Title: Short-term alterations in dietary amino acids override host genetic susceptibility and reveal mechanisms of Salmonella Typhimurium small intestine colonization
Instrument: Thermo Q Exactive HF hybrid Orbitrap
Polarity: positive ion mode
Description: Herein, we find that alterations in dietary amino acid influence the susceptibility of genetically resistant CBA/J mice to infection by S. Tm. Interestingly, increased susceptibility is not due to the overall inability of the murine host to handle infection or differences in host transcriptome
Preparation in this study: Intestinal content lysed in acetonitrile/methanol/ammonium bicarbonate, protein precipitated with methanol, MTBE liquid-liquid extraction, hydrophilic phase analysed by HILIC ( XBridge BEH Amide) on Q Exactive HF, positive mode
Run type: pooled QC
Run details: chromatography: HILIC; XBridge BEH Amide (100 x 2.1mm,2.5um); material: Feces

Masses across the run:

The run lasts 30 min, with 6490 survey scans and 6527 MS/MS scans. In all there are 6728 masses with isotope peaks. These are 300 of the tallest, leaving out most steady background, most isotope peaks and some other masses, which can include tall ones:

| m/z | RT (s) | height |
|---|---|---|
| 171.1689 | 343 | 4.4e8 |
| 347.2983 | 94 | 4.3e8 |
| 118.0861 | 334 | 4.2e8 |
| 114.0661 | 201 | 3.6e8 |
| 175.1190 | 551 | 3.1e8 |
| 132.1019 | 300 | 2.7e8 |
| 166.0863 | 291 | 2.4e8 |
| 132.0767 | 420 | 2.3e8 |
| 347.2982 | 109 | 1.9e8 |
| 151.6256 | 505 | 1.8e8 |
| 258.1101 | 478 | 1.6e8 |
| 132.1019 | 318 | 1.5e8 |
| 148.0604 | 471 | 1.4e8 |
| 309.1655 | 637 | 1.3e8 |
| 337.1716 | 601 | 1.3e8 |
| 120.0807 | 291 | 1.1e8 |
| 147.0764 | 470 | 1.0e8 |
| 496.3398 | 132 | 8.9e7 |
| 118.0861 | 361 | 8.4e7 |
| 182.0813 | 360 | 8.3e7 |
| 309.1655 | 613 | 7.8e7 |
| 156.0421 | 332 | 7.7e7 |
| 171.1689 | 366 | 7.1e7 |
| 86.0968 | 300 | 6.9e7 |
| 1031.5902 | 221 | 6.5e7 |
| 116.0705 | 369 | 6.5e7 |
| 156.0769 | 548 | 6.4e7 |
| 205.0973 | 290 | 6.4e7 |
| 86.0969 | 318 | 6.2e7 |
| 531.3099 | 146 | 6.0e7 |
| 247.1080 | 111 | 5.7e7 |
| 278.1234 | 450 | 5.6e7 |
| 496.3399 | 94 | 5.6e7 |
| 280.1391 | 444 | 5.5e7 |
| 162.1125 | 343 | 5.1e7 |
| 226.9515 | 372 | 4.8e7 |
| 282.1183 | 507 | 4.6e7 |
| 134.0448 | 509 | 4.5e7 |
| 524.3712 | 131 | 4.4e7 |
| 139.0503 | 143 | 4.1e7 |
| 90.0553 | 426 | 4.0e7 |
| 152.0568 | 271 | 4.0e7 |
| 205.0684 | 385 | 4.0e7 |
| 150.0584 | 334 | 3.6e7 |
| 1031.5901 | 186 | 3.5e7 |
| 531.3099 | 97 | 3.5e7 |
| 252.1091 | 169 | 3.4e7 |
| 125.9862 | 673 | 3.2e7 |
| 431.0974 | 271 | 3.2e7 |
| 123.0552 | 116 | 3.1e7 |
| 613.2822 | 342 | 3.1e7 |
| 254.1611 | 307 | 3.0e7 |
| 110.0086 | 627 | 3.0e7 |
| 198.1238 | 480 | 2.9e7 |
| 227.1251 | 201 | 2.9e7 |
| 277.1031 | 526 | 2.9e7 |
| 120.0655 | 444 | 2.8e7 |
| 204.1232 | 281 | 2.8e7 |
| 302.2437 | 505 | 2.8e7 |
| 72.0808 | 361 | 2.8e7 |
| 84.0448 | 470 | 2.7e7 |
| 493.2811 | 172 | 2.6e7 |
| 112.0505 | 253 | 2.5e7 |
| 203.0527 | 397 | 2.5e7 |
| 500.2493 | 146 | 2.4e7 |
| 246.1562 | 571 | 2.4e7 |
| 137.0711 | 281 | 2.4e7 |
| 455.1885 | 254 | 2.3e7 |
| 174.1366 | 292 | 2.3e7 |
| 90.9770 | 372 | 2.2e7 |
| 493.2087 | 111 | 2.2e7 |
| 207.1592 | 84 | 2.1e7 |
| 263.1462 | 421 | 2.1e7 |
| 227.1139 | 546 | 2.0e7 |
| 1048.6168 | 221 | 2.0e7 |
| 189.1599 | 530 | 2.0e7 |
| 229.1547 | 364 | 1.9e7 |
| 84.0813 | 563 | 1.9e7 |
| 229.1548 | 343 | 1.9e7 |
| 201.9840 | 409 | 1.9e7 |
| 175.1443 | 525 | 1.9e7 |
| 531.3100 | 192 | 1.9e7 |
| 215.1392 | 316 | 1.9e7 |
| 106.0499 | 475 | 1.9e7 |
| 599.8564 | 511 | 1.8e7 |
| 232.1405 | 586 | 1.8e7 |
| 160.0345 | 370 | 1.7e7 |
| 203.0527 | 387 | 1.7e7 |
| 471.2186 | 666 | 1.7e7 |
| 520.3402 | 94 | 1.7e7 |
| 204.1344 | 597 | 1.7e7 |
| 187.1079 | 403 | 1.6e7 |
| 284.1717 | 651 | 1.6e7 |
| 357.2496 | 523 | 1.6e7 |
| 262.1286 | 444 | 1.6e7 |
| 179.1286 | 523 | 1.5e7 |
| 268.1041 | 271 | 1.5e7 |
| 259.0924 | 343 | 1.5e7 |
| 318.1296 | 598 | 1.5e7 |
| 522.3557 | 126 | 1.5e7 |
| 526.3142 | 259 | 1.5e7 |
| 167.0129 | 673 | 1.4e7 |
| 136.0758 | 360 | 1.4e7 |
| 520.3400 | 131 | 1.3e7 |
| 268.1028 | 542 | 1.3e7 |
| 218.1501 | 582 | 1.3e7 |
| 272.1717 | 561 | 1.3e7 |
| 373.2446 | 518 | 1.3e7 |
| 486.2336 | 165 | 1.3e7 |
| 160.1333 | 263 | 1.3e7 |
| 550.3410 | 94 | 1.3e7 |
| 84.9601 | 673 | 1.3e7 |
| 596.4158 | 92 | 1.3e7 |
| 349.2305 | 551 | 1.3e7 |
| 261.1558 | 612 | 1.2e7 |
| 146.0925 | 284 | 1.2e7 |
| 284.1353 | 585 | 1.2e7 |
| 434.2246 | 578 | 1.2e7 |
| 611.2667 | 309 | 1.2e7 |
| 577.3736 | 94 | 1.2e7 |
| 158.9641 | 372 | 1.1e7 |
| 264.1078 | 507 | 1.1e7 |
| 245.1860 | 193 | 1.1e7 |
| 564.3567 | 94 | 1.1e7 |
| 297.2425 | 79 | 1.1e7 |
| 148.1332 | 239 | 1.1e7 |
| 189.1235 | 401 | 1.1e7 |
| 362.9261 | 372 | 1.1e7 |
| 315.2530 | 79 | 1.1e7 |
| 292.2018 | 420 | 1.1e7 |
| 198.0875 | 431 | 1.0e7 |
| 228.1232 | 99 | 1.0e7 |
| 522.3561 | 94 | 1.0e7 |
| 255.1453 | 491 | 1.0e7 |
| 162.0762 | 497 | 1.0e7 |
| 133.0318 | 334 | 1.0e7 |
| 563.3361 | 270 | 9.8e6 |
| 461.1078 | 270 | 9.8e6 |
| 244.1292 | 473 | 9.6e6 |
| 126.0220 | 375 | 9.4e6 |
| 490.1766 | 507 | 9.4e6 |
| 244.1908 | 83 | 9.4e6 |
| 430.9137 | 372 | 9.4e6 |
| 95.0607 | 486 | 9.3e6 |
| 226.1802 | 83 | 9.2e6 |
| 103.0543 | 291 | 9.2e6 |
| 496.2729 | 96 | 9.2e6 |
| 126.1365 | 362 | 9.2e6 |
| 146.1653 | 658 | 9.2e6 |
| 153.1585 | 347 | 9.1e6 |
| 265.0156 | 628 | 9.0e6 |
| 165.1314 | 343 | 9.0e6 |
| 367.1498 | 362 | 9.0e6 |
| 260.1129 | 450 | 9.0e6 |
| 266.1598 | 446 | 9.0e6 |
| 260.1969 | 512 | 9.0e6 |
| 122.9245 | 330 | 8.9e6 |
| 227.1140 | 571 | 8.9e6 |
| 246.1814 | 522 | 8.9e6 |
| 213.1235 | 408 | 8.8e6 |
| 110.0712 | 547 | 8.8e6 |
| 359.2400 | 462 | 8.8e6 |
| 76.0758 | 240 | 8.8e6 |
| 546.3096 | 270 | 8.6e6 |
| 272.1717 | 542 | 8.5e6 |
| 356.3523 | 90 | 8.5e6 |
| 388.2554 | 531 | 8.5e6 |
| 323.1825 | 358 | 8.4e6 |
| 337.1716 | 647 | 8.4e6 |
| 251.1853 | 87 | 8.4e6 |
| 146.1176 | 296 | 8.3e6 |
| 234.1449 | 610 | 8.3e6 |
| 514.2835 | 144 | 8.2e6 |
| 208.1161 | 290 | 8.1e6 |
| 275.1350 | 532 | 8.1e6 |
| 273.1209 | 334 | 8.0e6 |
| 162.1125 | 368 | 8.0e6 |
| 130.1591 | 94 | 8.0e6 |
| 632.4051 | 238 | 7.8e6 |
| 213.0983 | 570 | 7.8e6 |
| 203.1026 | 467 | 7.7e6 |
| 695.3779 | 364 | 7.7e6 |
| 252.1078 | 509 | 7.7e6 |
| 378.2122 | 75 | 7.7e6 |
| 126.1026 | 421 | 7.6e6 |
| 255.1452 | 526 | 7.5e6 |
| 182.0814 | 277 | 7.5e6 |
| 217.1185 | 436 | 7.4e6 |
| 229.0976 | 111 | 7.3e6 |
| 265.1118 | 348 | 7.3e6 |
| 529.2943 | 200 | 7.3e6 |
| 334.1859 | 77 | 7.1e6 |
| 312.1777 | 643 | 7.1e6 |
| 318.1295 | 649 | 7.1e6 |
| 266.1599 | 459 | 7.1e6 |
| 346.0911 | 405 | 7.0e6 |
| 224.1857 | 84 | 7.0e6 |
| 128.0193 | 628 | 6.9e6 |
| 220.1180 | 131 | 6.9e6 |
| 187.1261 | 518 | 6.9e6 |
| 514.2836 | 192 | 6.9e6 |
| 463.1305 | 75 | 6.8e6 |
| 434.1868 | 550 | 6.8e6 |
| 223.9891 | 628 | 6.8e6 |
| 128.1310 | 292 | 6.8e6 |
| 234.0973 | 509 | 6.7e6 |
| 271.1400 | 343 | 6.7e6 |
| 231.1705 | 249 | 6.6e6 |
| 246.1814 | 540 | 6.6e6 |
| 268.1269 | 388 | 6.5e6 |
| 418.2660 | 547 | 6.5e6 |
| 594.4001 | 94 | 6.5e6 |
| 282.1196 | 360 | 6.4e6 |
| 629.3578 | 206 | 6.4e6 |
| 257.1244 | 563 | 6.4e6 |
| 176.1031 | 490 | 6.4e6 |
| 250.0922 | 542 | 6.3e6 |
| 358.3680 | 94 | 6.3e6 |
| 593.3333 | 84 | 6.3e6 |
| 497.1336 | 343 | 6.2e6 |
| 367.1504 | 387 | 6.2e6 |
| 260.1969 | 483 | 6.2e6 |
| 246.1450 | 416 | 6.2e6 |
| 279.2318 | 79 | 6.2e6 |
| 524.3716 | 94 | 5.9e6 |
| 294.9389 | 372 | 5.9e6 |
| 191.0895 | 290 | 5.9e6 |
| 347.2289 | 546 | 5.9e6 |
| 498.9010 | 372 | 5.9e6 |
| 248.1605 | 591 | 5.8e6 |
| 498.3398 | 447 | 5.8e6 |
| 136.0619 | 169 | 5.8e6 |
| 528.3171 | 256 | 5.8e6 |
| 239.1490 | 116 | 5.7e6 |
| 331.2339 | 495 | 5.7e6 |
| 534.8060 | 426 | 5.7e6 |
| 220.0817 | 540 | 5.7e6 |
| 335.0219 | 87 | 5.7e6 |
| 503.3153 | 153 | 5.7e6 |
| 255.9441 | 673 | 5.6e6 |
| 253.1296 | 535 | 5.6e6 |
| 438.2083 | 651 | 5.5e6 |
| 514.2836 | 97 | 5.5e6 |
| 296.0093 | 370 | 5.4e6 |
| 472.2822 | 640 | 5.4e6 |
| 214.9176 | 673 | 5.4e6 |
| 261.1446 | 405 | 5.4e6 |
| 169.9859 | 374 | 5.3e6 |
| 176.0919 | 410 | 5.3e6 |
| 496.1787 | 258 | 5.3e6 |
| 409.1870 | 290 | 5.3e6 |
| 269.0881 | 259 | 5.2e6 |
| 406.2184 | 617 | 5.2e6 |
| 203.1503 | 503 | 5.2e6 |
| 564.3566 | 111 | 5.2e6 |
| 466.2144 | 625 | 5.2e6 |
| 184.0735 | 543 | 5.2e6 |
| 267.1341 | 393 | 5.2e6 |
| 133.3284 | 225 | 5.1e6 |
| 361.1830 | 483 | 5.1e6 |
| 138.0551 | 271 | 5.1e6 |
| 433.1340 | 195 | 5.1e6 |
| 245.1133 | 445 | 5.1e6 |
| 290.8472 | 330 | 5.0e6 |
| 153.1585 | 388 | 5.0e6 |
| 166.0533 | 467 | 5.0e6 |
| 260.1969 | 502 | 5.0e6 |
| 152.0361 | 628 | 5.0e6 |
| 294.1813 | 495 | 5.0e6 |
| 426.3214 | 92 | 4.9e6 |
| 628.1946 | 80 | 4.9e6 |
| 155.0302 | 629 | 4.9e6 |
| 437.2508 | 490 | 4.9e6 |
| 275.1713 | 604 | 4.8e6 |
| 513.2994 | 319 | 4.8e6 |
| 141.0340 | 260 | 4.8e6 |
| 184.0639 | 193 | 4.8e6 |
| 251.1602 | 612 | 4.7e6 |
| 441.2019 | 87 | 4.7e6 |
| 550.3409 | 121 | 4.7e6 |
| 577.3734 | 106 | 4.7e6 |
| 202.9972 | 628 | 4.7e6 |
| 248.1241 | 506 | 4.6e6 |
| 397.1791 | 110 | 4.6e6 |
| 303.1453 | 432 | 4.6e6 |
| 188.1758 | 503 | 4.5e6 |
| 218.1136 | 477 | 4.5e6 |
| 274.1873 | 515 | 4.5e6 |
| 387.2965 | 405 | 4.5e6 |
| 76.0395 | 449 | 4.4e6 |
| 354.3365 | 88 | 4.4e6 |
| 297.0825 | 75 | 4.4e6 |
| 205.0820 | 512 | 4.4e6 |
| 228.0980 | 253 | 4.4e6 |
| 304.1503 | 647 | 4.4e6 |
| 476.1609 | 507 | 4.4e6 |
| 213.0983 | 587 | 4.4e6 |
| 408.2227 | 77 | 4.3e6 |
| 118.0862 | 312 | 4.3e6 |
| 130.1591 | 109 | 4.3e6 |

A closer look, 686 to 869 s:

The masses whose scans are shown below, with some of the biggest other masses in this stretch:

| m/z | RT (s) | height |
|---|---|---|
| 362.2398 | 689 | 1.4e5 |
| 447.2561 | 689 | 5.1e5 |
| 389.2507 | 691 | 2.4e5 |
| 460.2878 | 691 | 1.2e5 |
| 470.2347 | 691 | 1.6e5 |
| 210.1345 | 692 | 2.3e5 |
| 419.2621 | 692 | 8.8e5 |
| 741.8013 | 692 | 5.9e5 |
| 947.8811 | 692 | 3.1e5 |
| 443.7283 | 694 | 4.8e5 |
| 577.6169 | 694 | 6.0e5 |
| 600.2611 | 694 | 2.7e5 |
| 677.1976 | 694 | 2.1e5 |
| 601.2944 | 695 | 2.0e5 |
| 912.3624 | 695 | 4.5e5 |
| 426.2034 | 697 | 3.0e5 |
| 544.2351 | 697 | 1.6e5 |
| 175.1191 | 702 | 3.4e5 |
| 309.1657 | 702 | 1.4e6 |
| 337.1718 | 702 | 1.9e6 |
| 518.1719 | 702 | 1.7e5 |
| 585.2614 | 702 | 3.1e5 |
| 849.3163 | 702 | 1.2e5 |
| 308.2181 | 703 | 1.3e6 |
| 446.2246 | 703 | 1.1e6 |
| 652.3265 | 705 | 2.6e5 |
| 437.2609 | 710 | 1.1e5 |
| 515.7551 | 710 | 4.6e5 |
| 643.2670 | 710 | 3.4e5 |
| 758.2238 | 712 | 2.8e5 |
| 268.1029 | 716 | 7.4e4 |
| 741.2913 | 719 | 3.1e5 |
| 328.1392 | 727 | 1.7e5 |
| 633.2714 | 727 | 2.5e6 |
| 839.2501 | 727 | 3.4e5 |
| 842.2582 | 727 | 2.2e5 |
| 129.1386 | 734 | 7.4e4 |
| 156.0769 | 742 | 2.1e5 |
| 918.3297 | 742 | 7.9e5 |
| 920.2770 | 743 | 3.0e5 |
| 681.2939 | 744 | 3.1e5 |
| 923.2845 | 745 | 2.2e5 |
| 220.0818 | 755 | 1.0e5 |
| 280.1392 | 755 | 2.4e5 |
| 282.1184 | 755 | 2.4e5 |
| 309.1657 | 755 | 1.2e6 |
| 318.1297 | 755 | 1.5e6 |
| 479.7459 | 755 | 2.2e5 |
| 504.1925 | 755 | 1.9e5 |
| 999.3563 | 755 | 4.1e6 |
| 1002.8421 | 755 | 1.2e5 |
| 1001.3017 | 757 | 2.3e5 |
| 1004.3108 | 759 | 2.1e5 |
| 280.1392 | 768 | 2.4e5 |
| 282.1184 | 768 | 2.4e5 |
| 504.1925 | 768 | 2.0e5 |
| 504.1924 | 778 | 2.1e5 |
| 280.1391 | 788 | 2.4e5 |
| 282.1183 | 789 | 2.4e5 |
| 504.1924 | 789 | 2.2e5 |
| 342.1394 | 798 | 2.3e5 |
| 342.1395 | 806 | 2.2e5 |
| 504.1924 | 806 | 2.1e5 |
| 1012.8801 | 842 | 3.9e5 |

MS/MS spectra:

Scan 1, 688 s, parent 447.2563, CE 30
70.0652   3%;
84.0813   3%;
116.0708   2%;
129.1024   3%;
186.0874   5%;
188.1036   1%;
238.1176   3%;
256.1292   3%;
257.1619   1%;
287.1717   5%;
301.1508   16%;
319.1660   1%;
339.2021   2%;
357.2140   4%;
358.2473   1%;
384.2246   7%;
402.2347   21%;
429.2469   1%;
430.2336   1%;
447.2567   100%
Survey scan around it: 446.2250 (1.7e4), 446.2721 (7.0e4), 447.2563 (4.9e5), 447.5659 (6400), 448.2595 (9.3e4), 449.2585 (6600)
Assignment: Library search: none. Tentative formulas, best first: C18H35N6O7+, score 0.72. Top candidate: [M+H]+ of C18H34N6O7. Under C18H35N6O7+: peaks explained: 429.2469 C18H33N6O6+, 402.2347 C17H32N5O6+, 384.2246 C17H30N5O5+, 357.2140 C16H29N4O5+, 339.2021 C16H27N4O4+, 301.1508 C12H21N4O5+, 287.1717 C12H23N4O4+, 257.1619 C11H21N4O3+, 256.1292 C11H18N3O4+, 188.1036 C7H14N3O3+, 186.0874 C7H12N3O3+, 129.1024 C6H13N2O+, 116.0708 C5H10NO2+, 84.0813 C5H10N+, 70.0652 C4H8N+. Mass differences fit CH3NO to 402.2347.

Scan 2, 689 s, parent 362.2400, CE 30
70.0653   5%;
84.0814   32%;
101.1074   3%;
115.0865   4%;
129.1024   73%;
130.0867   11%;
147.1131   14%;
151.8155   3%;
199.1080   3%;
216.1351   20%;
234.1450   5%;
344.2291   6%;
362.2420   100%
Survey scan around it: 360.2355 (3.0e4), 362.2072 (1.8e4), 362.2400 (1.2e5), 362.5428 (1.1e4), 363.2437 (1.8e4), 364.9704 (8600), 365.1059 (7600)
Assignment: Likely formula C15H31N5O5 ([M+H]+, ion C15H32N5O5+). Class: Polypeptides.
Fragment ions: m/z 362.2420 C15H32N5O5+ (precursor) | m/z 344.2291 C15H30N5O4+ (H2O lost) | m/z 234.1450 C9H20N3O4+ | m/z 216.1351 C9H18N3O3+ | m/z 199.1080 C9H15N2O3+ | m/z 147.1131 C6H15N2O2+ | m/z 130.0867 C6H12NO2+ | m/z 129.1024 C6H13N2O+ | m/z 115.0865 C5H11N2O+ | m/z 101.1074 C5H13N2+ | m/z 84.0814 C5H10N+ | m/z 70.0653 C4H8N+
Chance of each structure for C15H31N5O5 [M+H]+: seryllysyllysine, NCCCCC(NC(=O)C(CCCCN)NC(=O)C(N)CO)C(=O)O (46%) | lysylseryllysine, NCCCCC(N)C(=O)NC(CO)C(=O)NC(CCCCN)C(=O)O (6%) | other (48%)

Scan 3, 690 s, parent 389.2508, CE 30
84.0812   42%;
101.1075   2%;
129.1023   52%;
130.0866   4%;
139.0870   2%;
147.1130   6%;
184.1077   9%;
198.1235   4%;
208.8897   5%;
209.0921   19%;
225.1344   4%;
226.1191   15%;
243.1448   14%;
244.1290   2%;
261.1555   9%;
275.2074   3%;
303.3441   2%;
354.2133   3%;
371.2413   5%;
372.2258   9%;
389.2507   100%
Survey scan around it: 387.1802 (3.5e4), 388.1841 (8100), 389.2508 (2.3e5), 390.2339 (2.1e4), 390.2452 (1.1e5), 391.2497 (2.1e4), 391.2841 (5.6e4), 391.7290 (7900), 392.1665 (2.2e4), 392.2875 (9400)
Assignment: Likely formula C16H32N6O5 ([M+H]+, ion C16H33N6O5+).
Fragment ions: m/z 389.2507 C16H33N6O5+ (precursor) | m/z 371.2413 C16H31N6O4+ (H2O lost) | m/z 354.2133 C16H28N5O4+ (H2O + NH3 lost) | m/z 275.2074 C12H27N4O3+ | m/z 261.1555 C10H21N4O4+ | m/z 244.1290 C10H18N3O4+ | m/z 243.1448 C10H19N4O3+ | m/z 226.1191 C10H16N3O3+ | m/z 225.1344 C10H17N4O2+ | m/z 209.0921 C10H13N2O3+ | m/z 198.1235 C9H16N3O2+ | m/z 184.1077 C8H14N3O2+ | m/z 147.1130 C6H15N2O2+ | m/z 139.0870 C7H11N2O+ | m/z 130.0866 C6H12NO2+ | m/z 129.1023 C6H13N2O+ | m/z 101.1075 C5H13N2+ | m/z 84.0812 C5H10N+
Chance of each structure for C16H32N6O5 [M+H]+: Lys-Asn-Lys, NCCCCC(N)C(=O)NC(CC(N)=O)C(=O)NC(CCCCN)C(=O)O (8%) | Asn-Lys-Lys, NCCCCC(NC(=O)C(CCCCN)NC(=O)C(N)CC(N)=O)C(=O)O (6%) | other (86%)

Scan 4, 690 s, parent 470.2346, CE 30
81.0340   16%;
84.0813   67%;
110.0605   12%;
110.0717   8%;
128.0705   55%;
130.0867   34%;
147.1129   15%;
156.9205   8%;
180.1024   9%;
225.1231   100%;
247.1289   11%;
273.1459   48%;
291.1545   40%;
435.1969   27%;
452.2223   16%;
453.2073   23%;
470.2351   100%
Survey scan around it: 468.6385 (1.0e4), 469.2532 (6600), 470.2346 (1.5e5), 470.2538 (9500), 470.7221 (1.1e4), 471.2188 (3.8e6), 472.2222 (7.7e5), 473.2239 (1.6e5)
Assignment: Level 4: C18H36N3O11+.
Fragment ions: m/z 470.2351 C18H36N3O11+ (precursor) | m/z 453.2073 C18H33N2O11+ (NH3 lost) | m/z 435.1969 C18H31N2O10+ (H2O + NH3 lost) | m/z 291.1545 C12H23N2O6+ | m/z 247.1289 C10H19N2O5+ | m/z 225.1231 C11H17N2O3+ | m/z 180.1024 C10H14NO2+ | m/z 147.1129 C6H15N2O2+ | m/z 130.0867 C6H12NO2+ | m/z 128.0705 C6H10NO2+ | m/z 110.0717 C5H8N3+ | m/z 110.0605 C6H8NO+ | m/z 84.0813 C5H10N+ | m/z 81.0340 C5H5O+

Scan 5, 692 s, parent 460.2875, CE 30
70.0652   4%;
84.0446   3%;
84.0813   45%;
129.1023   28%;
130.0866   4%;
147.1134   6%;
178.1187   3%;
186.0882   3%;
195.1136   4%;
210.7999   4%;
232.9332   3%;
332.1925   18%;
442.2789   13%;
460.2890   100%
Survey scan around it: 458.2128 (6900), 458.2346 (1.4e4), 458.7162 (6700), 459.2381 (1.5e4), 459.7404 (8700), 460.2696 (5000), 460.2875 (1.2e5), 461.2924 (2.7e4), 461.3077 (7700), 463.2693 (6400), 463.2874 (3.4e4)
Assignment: Likely formula C19H37N7O6 ([M+H]+, ion C19H38N7O6+).
Fragment ions: m/z 460.2890 C19H38N7O6+ (precursor) | m/z 442.2789 C19H36N7O5+ (H2O lost) | m/z 332.1925 C13H26N5O5+ | m/z 195.1136 C10H15N2O2+ | m/z 186.0882 C7H12N3O3+ | m/z 178.1187 C6H16N3O3+ | m/z 147.1134 C6H15N2O2+ | m/z 130.0866 C6H12NO2+ | m/z 129.1023 C6H13N2O+ | m/z 84.0813 C5H10N+ | m/z 84.0446 C4H6NO+ | m/z 70.0652 C4H8N+

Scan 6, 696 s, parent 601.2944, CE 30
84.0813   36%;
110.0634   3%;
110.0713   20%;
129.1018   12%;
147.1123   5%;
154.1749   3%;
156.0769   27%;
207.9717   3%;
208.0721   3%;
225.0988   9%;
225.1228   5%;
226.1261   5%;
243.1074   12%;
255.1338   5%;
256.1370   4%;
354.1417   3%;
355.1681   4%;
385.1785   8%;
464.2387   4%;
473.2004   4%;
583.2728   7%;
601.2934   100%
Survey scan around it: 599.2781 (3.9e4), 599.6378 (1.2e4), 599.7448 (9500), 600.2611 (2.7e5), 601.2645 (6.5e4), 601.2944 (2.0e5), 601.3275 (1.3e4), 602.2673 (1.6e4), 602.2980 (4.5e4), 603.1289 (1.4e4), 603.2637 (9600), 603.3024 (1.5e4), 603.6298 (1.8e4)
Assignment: Likely formula C24H40N8O10 ([M+H]+, ion C24H41N8O10+). Class: Polypeptides.
Fragment ions: m/z 601.2934 C24H41N8O10+ (precursor) | m/z 473.2004 C18H29N6O9+ | m/z 385.1785 C10H25N8O8+ | m/z 355.1681 C9H23N8O7+ | m/z 354.1417 C14H20N5O6+ | m/z 255.1338 C12H19N2O4+ | m/z 243.1074 C8H19O8+ | m/z 225.1228 C11H17N2O3+ | m/z 225.0988 C9H13N4O3+ | m/z 208.0721 C9H10N3O3+ | m/z 207.9717 C4H2NO9+ | m/z 156.0769 C6H10N3O2+ | m/z 147.1123 C6H15N2O2+ | m/z 129.1018 C6H13N2O+ | m/z 110.0713 C5H8N3+ | m/z 84.0813 C5H10N+
Chance of each structure for C24H40N8O10 [M+H]+: CC(O)C(NC(=O)C(N)CCCCN)C(=O)NC(CCC(=O)O)C(=O)NC(CO)C(=O)NC(Cc1cnc[nH]1)C(=O)O (in silico) (17%) | other (83%)

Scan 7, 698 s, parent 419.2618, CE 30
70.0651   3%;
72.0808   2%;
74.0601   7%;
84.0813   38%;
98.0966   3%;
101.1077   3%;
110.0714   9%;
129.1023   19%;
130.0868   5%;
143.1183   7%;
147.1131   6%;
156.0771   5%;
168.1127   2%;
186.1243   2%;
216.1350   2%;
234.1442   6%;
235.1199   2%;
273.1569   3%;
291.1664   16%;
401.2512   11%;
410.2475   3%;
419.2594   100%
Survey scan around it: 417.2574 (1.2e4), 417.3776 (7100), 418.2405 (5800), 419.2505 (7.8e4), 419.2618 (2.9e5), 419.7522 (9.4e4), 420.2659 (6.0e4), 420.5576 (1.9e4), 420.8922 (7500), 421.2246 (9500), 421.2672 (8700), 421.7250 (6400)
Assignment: Likely formula C17H34N6O6 ([M+H]+, ion C17H35N6O6+).
Fragment ions: m/z 419.2594 C17H35N6O6+ (precursor) | m/z 401.2512 C17H33N6O5+ (H2O lost) | m/z 291.1664 C11H23N4O5+ | m/z 273.1569 C11H21N4O4+ | m/z 234.1442 C9H20N3O4+ | m/z 216.1350 C9H18N3O3+ | m/z 186.1243 C8H16N3O2+ | m/z 168.1127 C8H14N3O+ | m/z 156.0771 C6H10N3O2+ | m/z 147.1131 C6H15N2O2+ | m/z 143.1183 C7H15N2O+ | m/z 130.0868 C6H12NO2+ | m/z 129.1023 C6H13N2O+ | m/z 110.0714 C5H8N3+ | m/z 101.1077 C5H13N2+ | m/z 98.0966 C6H12N+ | m/z 84.0813 C5H10N+ | m/z 74.0601 C3H8NO+ | m/z 72.0808 C4H10N+ | m/z 70.0651 C4H8N+
Chance of each structure for C17H34N6O6 [M+H]+: NCCCCC(N)C(=O)NCC(=O)NC(CO)C(=O)NC(CCCCN)C(=O)O (in silico) (17%) | other (83%)

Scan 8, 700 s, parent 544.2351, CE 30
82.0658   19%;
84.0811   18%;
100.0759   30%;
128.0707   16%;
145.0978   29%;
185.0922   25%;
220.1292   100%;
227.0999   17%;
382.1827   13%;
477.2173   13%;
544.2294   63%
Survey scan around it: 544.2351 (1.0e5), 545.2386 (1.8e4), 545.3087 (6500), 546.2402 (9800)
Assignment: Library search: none. Tentative formulas, best first: C20H38N3O14+, score 0.70. Under C20H38N3O14+: fragments: 477.2173 C18H37O14+, 382.1827 C14H28N3O9+, 220.1292 C8H18N3O4+, 185.0922 C8H13N2O3+, 145.0978 C6H13N2O2+, 128.0707 C6H10NO2+, 100.0759 C5H10NO+, 84.0811 C5H10N+, 82.0658 C5H8N+. Mass differences fit C6H10O5 to 382.1827, C12H20O10 to 220.1292.

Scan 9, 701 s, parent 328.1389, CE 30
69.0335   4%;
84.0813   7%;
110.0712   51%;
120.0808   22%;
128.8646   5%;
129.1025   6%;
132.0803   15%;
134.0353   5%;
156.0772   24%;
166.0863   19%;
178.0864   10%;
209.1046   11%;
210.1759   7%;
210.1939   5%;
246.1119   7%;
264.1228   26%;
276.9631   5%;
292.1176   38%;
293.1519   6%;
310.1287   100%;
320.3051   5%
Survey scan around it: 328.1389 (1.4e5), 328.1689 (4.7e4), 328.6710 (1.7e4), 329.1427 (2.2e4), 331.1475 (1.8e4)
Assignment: Ion formula C15H22NO7+; adduct and structure open.
Fragment ions: m/z 310.1287 C15H20NO6+ (H2O lost) | m/z 292.1176 C15H18NO5+ (2 H2O lost) | m/z 264.1228 C14H18NO4+ (CH2O2 + H2O lost) | m/z 246.1119 C14H16NO3+ | m/z 209.1046 C11H15NO3+• | m/z 178.0864 C10H12NO2+ | m/z 166.0863 C9H12NO2+ | m/z 132.0803 C9H10N+ | m/z 120.0808 C8H10N+ | m/z 84.0813 C5H10N+ | m/z 69.0335 C4H5O+

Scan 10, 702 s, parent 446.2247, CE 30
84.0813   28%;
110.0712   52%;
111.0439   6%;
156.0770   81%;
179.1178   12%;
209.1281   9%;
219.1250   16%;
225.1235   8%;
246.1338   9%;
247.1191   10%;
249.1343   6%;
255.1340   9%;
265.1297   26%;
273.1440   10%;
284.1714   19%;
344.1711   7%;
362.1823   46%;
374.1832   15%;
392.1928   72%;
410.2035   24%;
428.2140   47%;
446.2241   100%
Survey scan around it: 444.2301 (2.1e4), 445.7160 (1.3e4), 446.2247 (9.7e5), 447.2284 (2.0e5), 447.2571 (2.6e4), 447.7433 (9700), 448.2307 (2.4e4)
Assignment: Likely formula C18H31N5O8 ([M+H]+, ion C18H32N5O8+). Class: Carboxylic acids and derivatives.
Fragment ions: m/z 446.2241 C18H32N5O8+ (precursor) | m/z 428.2140 C18H30N5O7+ (H2O lost) | m/z 410.2035 C18H28N5O6+ (2 H2O lost) | m/z 392.1928 C18H26N5O5+ (3 H2O lost) | m/z 374.1832 C18H24N5O4+ | m/z 284.1714 C12H22N5O3+ | m/z 273.1440 C12H21N2O5+ | m/z 265.1297 C12H17N4O3+ | m/z 255.1340 C12H19N2O4+ | m/z 246.1338 C11H20NO5+ | m/z 225.1235 C11H17N2O3+ | m/z 219.1250 C11H15N4O+ | m/z 209.1281 C11H17N2O2+ | m/z 179.1178 C10H15N2O+ | m/z 156.0770 C6H10N3O2+ | m/z 111.0439 C6H7O2+ | m/z 110.0712 C5H8N3+ | m/z 84.0813 C5H10N+
Chance of each structure for C18H31N5O8 [M+H]+: NCCCCC(NCC(=O)C(O)C(O)C(O)CO)C(=O)NC(Cc1cnc[nH]1)C(=O)O (in silico) (6%) | NC(CCCCNCC(=O)C(O)C(O)C(O)CO)C(=O)NC(Cc1cnc[nH]1)C(=O)O (in silico) (6%) | other (88%)

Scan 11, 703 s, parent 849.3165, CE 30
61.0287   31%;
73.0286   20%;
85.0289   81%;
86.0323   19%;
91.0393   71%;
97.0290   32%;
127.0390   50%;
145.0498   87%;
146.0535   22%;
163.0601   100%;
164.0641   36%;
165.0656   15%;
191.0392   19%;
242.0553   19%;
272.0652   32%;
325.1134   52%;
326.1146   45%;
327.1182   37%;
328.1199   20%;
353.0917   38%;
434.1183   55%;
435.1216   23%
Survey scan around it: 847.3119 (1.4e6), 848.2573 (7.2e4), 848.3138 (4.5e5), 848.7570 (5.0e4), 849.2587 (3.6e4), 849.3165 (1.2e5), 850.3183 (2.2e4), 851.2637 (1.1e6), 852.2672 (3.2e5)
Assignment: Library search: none. No confident formula. By mass alone: 163.0601 C6H11O5+, 145.0498 C6H9O4+, 127.0390 C6H7O3+, 97.0290 C5H5O2+, 91.0393 C3H7O3+, 85.0289 C4H5O2+, 73.0286 C3H5O2+, 61.0287 C2H5O2+. Often a marker: 163.0601 (hexose oxonium); isomers are possible.

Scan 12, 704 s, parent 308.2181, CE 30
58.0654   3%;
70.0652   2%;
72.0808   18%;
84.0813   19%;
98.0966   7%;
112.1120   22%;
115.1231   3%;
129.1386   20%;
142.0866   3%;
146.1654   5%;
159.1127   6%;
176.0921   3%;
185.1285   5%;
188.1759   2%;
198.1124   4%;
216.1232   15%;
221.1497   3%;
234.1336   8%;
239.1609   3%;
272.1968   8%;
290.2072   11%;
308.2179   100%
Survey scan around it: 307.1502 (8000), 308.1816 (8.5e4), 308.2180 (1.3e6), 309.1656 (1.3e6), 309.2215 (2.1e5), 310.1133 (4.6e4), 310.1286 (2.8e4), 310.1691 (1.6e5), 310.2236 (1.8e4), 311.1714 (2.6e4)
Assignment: Likely formula C13H29N3O5 ([M+H]+, ion C13H30N3O5+). Class: Organooxygen compounds.
Fragment ions: m/z 308.2179 C13H30N3O5+ (precursor) | m/z 290.2072 C13H28N3O4+ (H2O lost) | m/z 272.1968 C13H26N3O3+ (2 H2O lost) | m/z 239.1609 C9H23N2O5+ (C4H7N lost) | m/z 234.1336 C10H20NO5+ (C3H10N2 lost) | m/z 221.1497 C9H21N2O4+ (C4H9NO lost) | m/z 216.1232 C10H18NO4+ | m/z 198.1124 C10H16NO3+ | m/z 188.1759 C9H22N3O+ | m/z 176.0921 C7H14NO4+ | m/z 159.1127 C7H15N2O2+ | m/z 146.1654 C7H20N3+ | m/z 142.0866 C7H12NO2+ | m/z 129.1386 C7H17N2+ | m/z 115.1231 C6H15N2+ | m/z 112.1120 C7H14N+ | m/z 98.0966 C6H12N+ | m/z 84.0813 C5H10N+ | m/z 72.0808 C4H10N+ | m/z 70.0652 C4H8N+ | m/z 58.0654 C3H8N+

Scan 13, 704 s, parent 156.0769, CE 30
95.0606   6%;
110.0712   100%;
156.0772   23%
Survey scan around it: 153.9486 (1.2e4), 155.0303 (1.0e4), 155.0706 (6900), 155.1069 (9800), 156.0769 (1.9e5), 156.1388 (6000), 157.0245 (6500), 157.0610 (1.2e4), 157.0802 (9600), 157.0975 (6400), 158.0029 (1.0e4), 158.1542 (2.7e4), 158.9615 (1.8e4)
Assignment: Ion formula C6H10N3O2+; adduct and structure open. Class: Carboxylic acids and derivatives.
Fragment ions: m/z 156.0772 C6H10N3O2+ (precursor) | m/z 110.0712 C5H8N3+ (CH2O2 lost) | m/z 95.0606 C5H7N2+ (CH3NO2 lost)

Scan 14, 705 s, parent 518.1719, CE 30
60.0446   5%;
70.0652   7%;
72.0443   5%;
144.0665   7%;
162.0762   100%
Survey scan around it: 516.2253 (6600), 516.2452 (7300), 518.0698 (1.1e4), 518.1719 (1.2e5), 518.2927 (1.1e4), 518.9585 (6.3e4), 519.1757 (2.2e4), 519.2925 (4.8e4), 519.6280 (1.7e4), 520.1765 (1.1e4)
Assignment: Ion formula probably C18H32NO16+. Class: Organooxygen compounds.
Fragment ions: m/z 162.0762 C6H12NO4+ | m/z 144.0665 C6H10NO3+ | m/z 72.0443 C3H6NO+ | m/z 70.0652 C4H8N+ | m/z 60.0446 C2H6NO+

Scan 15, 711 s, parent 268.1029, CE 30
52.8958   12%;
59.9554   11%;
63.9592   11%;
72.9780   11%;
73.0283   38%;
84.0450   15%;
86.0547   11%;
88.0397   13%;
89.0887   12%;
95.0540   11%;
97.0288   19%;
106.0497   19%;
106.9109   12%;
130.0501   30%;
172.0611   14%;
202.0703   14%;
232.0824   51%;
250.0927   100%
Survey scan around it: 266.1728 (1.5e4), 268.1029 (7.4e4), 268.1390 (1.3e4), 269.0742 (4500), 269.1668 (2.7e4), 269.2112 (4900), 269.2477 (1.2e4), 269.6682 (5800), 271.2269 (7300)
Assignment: Likely formula C9H17NO8 ([M+H]+, ion C9H18NO8+).
Fragment ions: m/z 250.0927 C9H16NO7+ (H2O lost) | m/z 232.0824 C9H14NO6+ (2 H2O lost) | m/z 202.0703 C8H12NO5+ | m/z 172.0611 C7H10NO4+ | m/z 130.0501 C5H8NO3+ | m/z 106.0497 C3H8NO3+ | m/z 97.0288 C5H5O2+ | m/z 88.0397 C3H6NO2+ | m/z 84.0450 C4H6NO+ | m/z 73.0283 C3H5O2+

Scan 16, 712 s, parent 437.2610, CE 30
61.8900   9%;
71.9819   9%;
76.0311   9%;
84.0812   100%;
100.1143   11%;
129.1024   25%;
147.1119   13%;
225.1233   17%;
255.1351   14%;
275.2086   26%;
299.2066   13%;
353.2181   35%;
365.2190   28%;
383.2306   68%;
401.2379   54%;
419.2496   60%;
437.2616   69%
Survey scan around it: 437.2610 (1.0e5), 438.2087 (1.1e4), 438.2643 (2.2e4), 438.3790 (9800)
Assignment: Likely formula C18H36N4O8 ([M+H]+, ion C18H37N4O8+).
Fragment ions: m/z 437.2616 C18H37N4O8+ (precursor) | m/z 419.2496 C18H35N4O7+ (H2O lost) | m/z 365.2190 C18H29N4O4+ | m/z 275.2086 C12H27N4O3+ | m/z 225.1233 C11H17N2O3+ | m/z 129.1024 C6H13N2O+ | m/z 84.0812 C5H10N+
Chance of each structure for C18H36N4O8 [M+H]+: NC(CCCCNC(=O)C(N)CCCCNC1C(O)OC(CO)C(O)C1O)C(=O)O (in silico) (6%) | NCCCCC(NC(=O)C(N)CCCCNC1C(O)OC(CO)C(O)C1O)C(=O)O (in silico) (4%) | NCCCCC(NC(=O)C(CCCCN)NCC(=O)C(O)C(O)C(O)CO)C(=O)O (in silico) (3%) | other (87%)

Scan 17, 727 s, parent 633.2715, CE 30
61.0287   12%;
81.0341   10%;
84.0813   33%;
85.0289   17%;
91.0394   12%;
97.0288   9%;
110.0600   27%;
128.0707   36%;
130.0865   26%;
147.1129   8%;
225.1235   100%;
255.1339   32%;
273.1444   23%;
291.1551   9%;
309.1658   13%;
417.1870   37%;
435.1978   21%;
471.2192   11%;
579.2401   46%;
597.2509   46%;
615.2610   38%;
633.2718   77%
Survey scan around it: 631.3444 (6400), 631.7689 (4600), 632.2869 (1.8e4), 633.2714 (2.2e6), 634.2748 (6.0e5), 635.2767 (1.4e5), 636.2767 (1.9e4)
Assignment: Likely formula C24H44N2O17 ([M+H]+, ion C24H45N2O17+).
Fragment ions: m/z 633.2718 C24H45N2O17+ (precursor) | m/z 615.2610 C24H43N2O16+ (H2O lost) | m/z 597.2509 C24H41N2O15+ (2 H2O lost) | m/z 579.2401 C24H39N2O14+ (3 H2O lost) | m/z 471.2192 C18H35N2O12+ | m/z 435.1978 C18H31N2O10+ | m/z 309.1658 C12H25N2O7+ | m/z 291.1551 C12H23N2O6+ | m/z 273.1444 C12H21N2O5+ | m/z 255.1339 C12H19N2O4+ | m/z 225.1235 C11H17N2O3+ | m/z 147.1129 C6H15N2O2+ | m/z 130.0865 C6H12NO2+ | m/z 128.0707 C6H10NO2+ | m/z 110.0600 C6H8NO+ | m/z 97.0288 C5H5O2+ | m/z 91.0394 C3H7O3+ | m/z 85.0289 C4H5O2+ | m/z 84.0813 C5H10N+ | m/z 81.0341 C5H5O+ | m/z 61.0287 C2H5O2+

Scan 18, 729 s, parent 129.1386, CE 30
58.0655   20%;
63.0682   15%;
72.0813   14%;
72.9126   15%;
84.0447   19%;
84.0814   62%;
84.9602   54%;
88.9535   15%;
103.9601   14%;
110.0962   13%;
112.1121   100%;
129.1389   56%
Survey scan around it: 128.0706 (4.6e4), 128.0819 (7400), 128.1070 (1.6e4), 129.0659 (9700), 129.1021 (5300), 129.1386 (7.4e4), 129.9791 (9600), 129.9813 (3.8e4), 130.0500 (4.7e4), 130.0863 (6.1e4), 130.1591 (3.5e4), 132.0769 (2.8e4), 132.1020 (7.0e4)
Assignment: Ion formula C7H17N2+; adduct and structure open. May be an in-source fragment.
Fragment ions: m/z 129.1389 C7H17N2+ (precursor) | m/z 112.1121 C7H14N+ (NH3 lost) | m/z 84.0814 C5H10N+ (C2H7N lost) | m/z 72.0813 C4H10N+ (C3H7N lost) | m/z 58.0655 C3H8N+ (C4H9N lost)

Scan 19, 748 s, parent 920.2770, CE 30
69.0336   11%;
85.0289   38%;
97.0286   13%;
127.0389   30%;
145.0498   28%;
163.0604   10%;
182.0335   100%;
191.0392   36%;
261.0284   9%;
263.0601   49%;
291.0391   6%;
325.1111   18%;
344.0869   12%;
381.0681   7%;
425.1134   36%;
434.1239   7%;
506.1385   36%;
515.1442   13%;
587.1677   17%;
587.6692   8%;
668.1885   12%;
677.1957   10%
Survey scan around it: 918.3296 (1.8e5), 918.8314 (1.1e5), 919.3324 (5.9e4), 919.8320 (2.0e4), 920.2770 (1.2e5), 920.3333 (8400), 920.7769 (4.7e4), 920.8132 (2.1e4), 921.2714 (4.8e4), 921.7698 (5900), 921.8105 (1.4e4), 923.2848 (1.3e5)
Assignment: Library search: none. No confident formula. By mass alone: 163.0604 C6H11O5+, 145.0498 C6H9O4+, 127.0389 C6H7O3+, 97.0286 C5H5O2+, 85.0289 C4H5O2+, 69.0336 C4H5O+.

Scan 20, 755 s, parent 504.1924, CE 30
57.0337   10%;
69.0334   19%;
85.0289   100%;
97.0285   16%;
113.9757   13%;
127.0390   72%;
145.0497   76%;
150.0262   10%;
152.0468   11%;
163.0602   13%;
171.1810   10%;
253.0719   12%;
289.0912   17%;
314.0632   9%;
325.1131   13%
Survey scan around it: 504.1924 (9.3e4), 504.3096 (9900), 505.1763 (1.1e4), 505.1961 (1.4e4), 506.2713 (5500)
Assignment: Likely formula C18H30O15 ([M+NH4]+, ion C18H34NO15+). Class: Organooxygen compounds.
Fragment ions: m/z 325.1131 C12H21O10+ | m/z 253.0719 C12H13O6+ | m/z 163.0602 C6H11O5+ | m/z 152.0468 C8H8O3+• | m/z 145.0497 C6H9O4+ | m/z 127.0390 C6H7O3+ | m/z 97.0285 C5H5O2+ | m/z 85.0289 C4H5O2+ | m/z 69.0334 C4H5O+ | m/z 57.0337 C3H5O+

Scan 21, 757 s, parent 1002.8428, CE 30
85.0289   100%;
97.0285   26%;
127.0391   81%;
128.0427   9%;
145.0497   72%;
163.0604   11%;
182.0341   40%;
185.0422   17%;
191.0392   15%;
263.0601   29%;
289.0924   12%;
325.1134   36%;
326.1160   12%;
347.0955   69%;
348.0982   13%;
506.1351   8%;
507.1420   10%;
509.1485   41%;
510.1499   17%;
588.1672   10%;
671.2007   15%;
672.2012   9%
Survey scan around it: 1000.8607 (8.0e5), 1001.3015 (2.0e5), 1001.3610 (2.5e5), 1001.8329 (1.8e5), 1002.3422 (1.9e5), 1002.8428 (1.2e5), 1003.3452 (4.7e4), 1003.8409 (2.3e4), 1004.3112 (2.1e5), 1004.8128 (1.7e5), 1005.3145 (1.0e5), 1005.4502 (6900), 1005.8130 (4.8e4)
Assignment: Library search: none. No confident formula. By mass alone: 163.0604 C6H11O5+, 145.0497 C6H9O4+, 127.0391 C6H7O3+, 97.0285 C5H5O2+, 85.0289 C4H5O2+. The spectrum may be mixed.

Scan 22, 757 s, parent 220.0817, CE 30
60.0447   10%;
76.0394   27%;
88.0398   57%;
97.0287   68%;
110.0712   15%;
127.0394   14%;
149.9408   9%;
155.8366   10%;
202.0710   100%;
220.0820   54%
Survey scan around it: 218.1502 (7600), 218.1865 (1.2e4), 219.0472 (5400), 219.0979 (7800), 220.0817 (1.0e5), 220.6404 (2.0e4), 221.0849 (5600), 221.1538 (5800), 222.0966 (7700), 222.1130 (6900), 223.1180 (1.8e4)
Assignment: Ion formula C8H14NO6+; adduct and structure open.
Fragment ions: m/z 220.0820 C8H14NO6+ (precursor) | m/z 202.0710 C8H12NO5+ (H2O lost) | m/z 127.0394 C6H7O3+ (C2H7NO3 lost) | m/z 97.0287 C5H5O2+ | m/z 88.0398 C3H6NO2+ | m/z 76.0394 C2H6NO2+ | m/z 60.0447 C2H6NO+

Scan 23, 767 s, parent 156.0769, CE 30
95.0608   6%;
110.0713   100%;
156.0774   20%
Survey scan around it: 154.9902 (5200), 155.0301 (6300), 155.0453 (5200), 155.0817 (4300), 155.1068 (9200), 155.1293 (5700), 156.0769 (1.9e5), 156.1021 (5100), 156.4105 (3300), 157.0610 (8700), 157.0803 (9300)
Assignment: Ion formula C6H10N3O2+; adduct and structure open. Class: Carboxylic acids and derivatives.
Fragment ions: m/z 156.0774 C6H10N3O2+ (precursor) | m/z 110.0713 C5H8N3+ (CH2O2 lost) | m/z 95.0608 C5H7N2+ (CH3NO2 lost)

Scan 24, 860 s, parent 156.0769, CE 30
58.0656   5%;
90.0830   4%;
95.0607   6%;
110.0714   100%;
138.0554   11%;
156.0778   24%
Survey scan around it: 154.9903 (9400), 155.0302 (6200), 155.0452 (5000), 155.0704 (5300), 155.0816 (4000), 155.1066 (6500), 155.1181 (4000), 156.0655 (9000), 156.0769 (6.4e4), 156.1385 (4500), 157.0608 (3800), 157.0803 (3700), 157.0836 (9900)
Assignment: [M+H]+ of C6H9N3O2; a weak lead is histidine, NC(Cc1c[nH]cn1)C(=O)O or something close to it. Class: Carboxylic acids and derivatives.
Fragment ions: m/z 156.0778 C6H10N3O2+ (precursor) | m/z 110.0714 C5H8N3+ (CH2O2 lost) | m/z 95.0607 C5H7N2+ (CH3NO2 lost) | m/z 58.0656 C3H8N+ (C3H2N2O2 lost)
Chance of each structure for C6H9N3O2 [M+H]+: histidine, NC(Cc1c[nH]cn1)C(=O)O (45%) | other (55%)

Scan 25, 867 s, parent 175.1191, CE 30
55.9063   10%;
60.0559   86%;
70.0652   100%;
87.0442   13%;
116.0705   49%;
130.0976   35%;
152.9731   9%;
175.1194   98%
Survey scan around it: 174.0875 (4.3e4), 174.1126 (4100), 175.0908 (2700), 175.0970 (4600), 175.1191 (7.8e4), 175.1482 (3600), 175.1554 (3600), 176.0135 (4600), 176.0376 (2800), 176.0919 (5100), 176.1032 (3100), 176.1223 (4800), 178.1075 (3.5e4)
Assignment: Tentatively Arginine, NC(N)=NCCCC(N)C(=O)O (C6H14N4O2, [M+H]+). Class: Carboxylic acids and derivatives.
Fragment ions: m/z 175.1194 C6H15N4O2+ (precursor) | m/z 130.0976 C5H12N3O+ (CH3NO lost) | m/z 116.0705 C5H10NO2+ (CH5N3 lost) | m/z 87.0442 C4H7O2+ (C2H8N4 lost) | m/z 70.0652 C4H8N+
Chance of each structure for C6H14N4O2 [M+H]+: Arginine, NC(N)=NCCCC(N)C(=O)O (68%) | other (32%)

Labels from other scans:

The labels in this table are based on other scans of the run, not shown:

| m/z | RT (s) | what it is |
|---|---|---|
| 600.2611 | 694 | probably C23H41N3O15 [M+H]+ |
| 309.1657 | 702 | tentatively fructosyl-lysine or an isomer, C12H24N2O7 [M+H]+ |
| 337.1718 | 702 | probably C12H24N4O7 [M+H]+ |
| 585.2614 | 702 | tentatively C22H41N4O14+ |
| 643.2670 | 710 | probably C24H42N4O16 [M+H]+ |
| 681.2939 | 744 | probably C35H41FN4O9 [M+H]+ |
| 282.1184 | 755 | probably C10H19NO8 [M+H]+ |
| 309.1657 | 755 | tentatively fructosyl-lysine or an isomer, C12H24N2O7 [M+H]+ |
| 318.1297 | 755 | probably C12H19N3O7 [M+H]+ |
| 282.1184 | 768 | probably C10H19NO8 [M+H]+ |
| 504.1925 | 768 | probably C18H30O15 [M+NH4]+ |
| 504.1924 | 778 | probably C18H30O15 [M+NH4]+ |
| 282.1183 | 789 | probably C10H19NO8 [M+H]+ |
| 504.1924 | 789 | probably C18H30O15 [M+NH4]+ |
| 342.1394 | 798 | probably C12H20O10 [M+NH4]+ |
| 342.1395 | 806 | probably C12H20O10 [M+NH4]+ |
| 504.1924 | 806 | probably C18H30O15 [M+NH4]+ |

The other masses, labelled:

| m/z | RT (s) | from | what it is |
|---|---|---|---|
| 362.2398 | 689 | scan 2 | probably C15H31N5O5 [M+H]+ |
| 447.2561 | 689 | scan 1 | unassigned |
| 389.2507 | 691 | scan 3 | probably C16H32N6O5 [M+H]+ |
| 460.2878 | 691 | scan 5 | probably C19H37N7O6 [M+H]+ |
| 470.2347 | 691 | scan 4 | C18H36N3O11+ |
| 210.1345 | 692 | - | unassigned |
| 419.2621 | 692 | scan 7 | probably C17H34N6O6 [M+H]+ |
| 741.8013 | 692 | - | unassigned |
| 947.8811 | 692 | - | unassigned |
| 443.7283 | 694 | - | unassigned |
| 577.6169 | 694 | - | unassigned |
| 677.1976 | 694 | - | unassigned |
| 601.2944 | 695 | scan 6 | probably C24H40N8O10 [M+H]+ |
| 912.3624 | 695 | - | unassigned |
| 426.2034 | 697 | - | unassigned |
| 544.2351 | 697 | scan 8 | unassigned |
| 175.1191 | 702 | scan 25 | tentatively Arginine, C6H14N4O2 [M+H]+ |
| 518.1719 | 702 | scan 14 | tentatively C18H32NO16+ |
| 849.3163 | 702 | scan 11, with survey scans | probably an isotope peak of 846.3084 |
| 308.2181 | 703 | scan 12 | probably C13H29N3O5 [M+H]+ |
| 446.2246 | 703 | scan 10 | probably C18H31N5O8 [M+H]+ |
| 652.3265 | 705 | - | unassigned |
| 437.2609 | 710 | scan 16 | probably C18H36N4O8 [M+H]+ |
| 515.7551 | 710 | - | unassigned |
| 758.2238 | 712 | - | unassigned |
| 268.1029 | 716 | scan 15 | probably C9H17NO8 [M+H]+ |
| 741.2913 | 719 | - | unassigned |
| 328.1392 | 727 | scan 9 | C15H22NO7+ |
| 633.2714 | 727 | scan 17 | probably C24H44N2O17 [M+H]+ |
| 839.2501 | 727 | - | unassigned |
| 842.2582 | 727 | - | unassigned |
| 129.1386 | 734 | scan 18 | C7H17N2+ |
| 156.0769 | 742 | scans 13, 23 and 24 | tentatively histidine or an isomer, C6H9N3O2 [M+H]+ |
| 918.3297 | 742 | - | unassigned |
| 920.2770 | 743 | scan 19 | unassigned |
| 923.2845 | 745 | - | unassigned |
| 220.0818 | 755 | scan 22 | C8H14NO6+ |
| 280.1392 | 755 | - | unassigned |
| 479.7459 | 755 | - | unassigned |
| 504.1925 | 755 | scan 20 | probably C18H30O15 [M+NH4]+ |
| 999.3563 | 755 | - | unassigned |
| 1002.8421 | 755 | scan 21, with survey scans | probably an isotope peak of 1001.8320 |
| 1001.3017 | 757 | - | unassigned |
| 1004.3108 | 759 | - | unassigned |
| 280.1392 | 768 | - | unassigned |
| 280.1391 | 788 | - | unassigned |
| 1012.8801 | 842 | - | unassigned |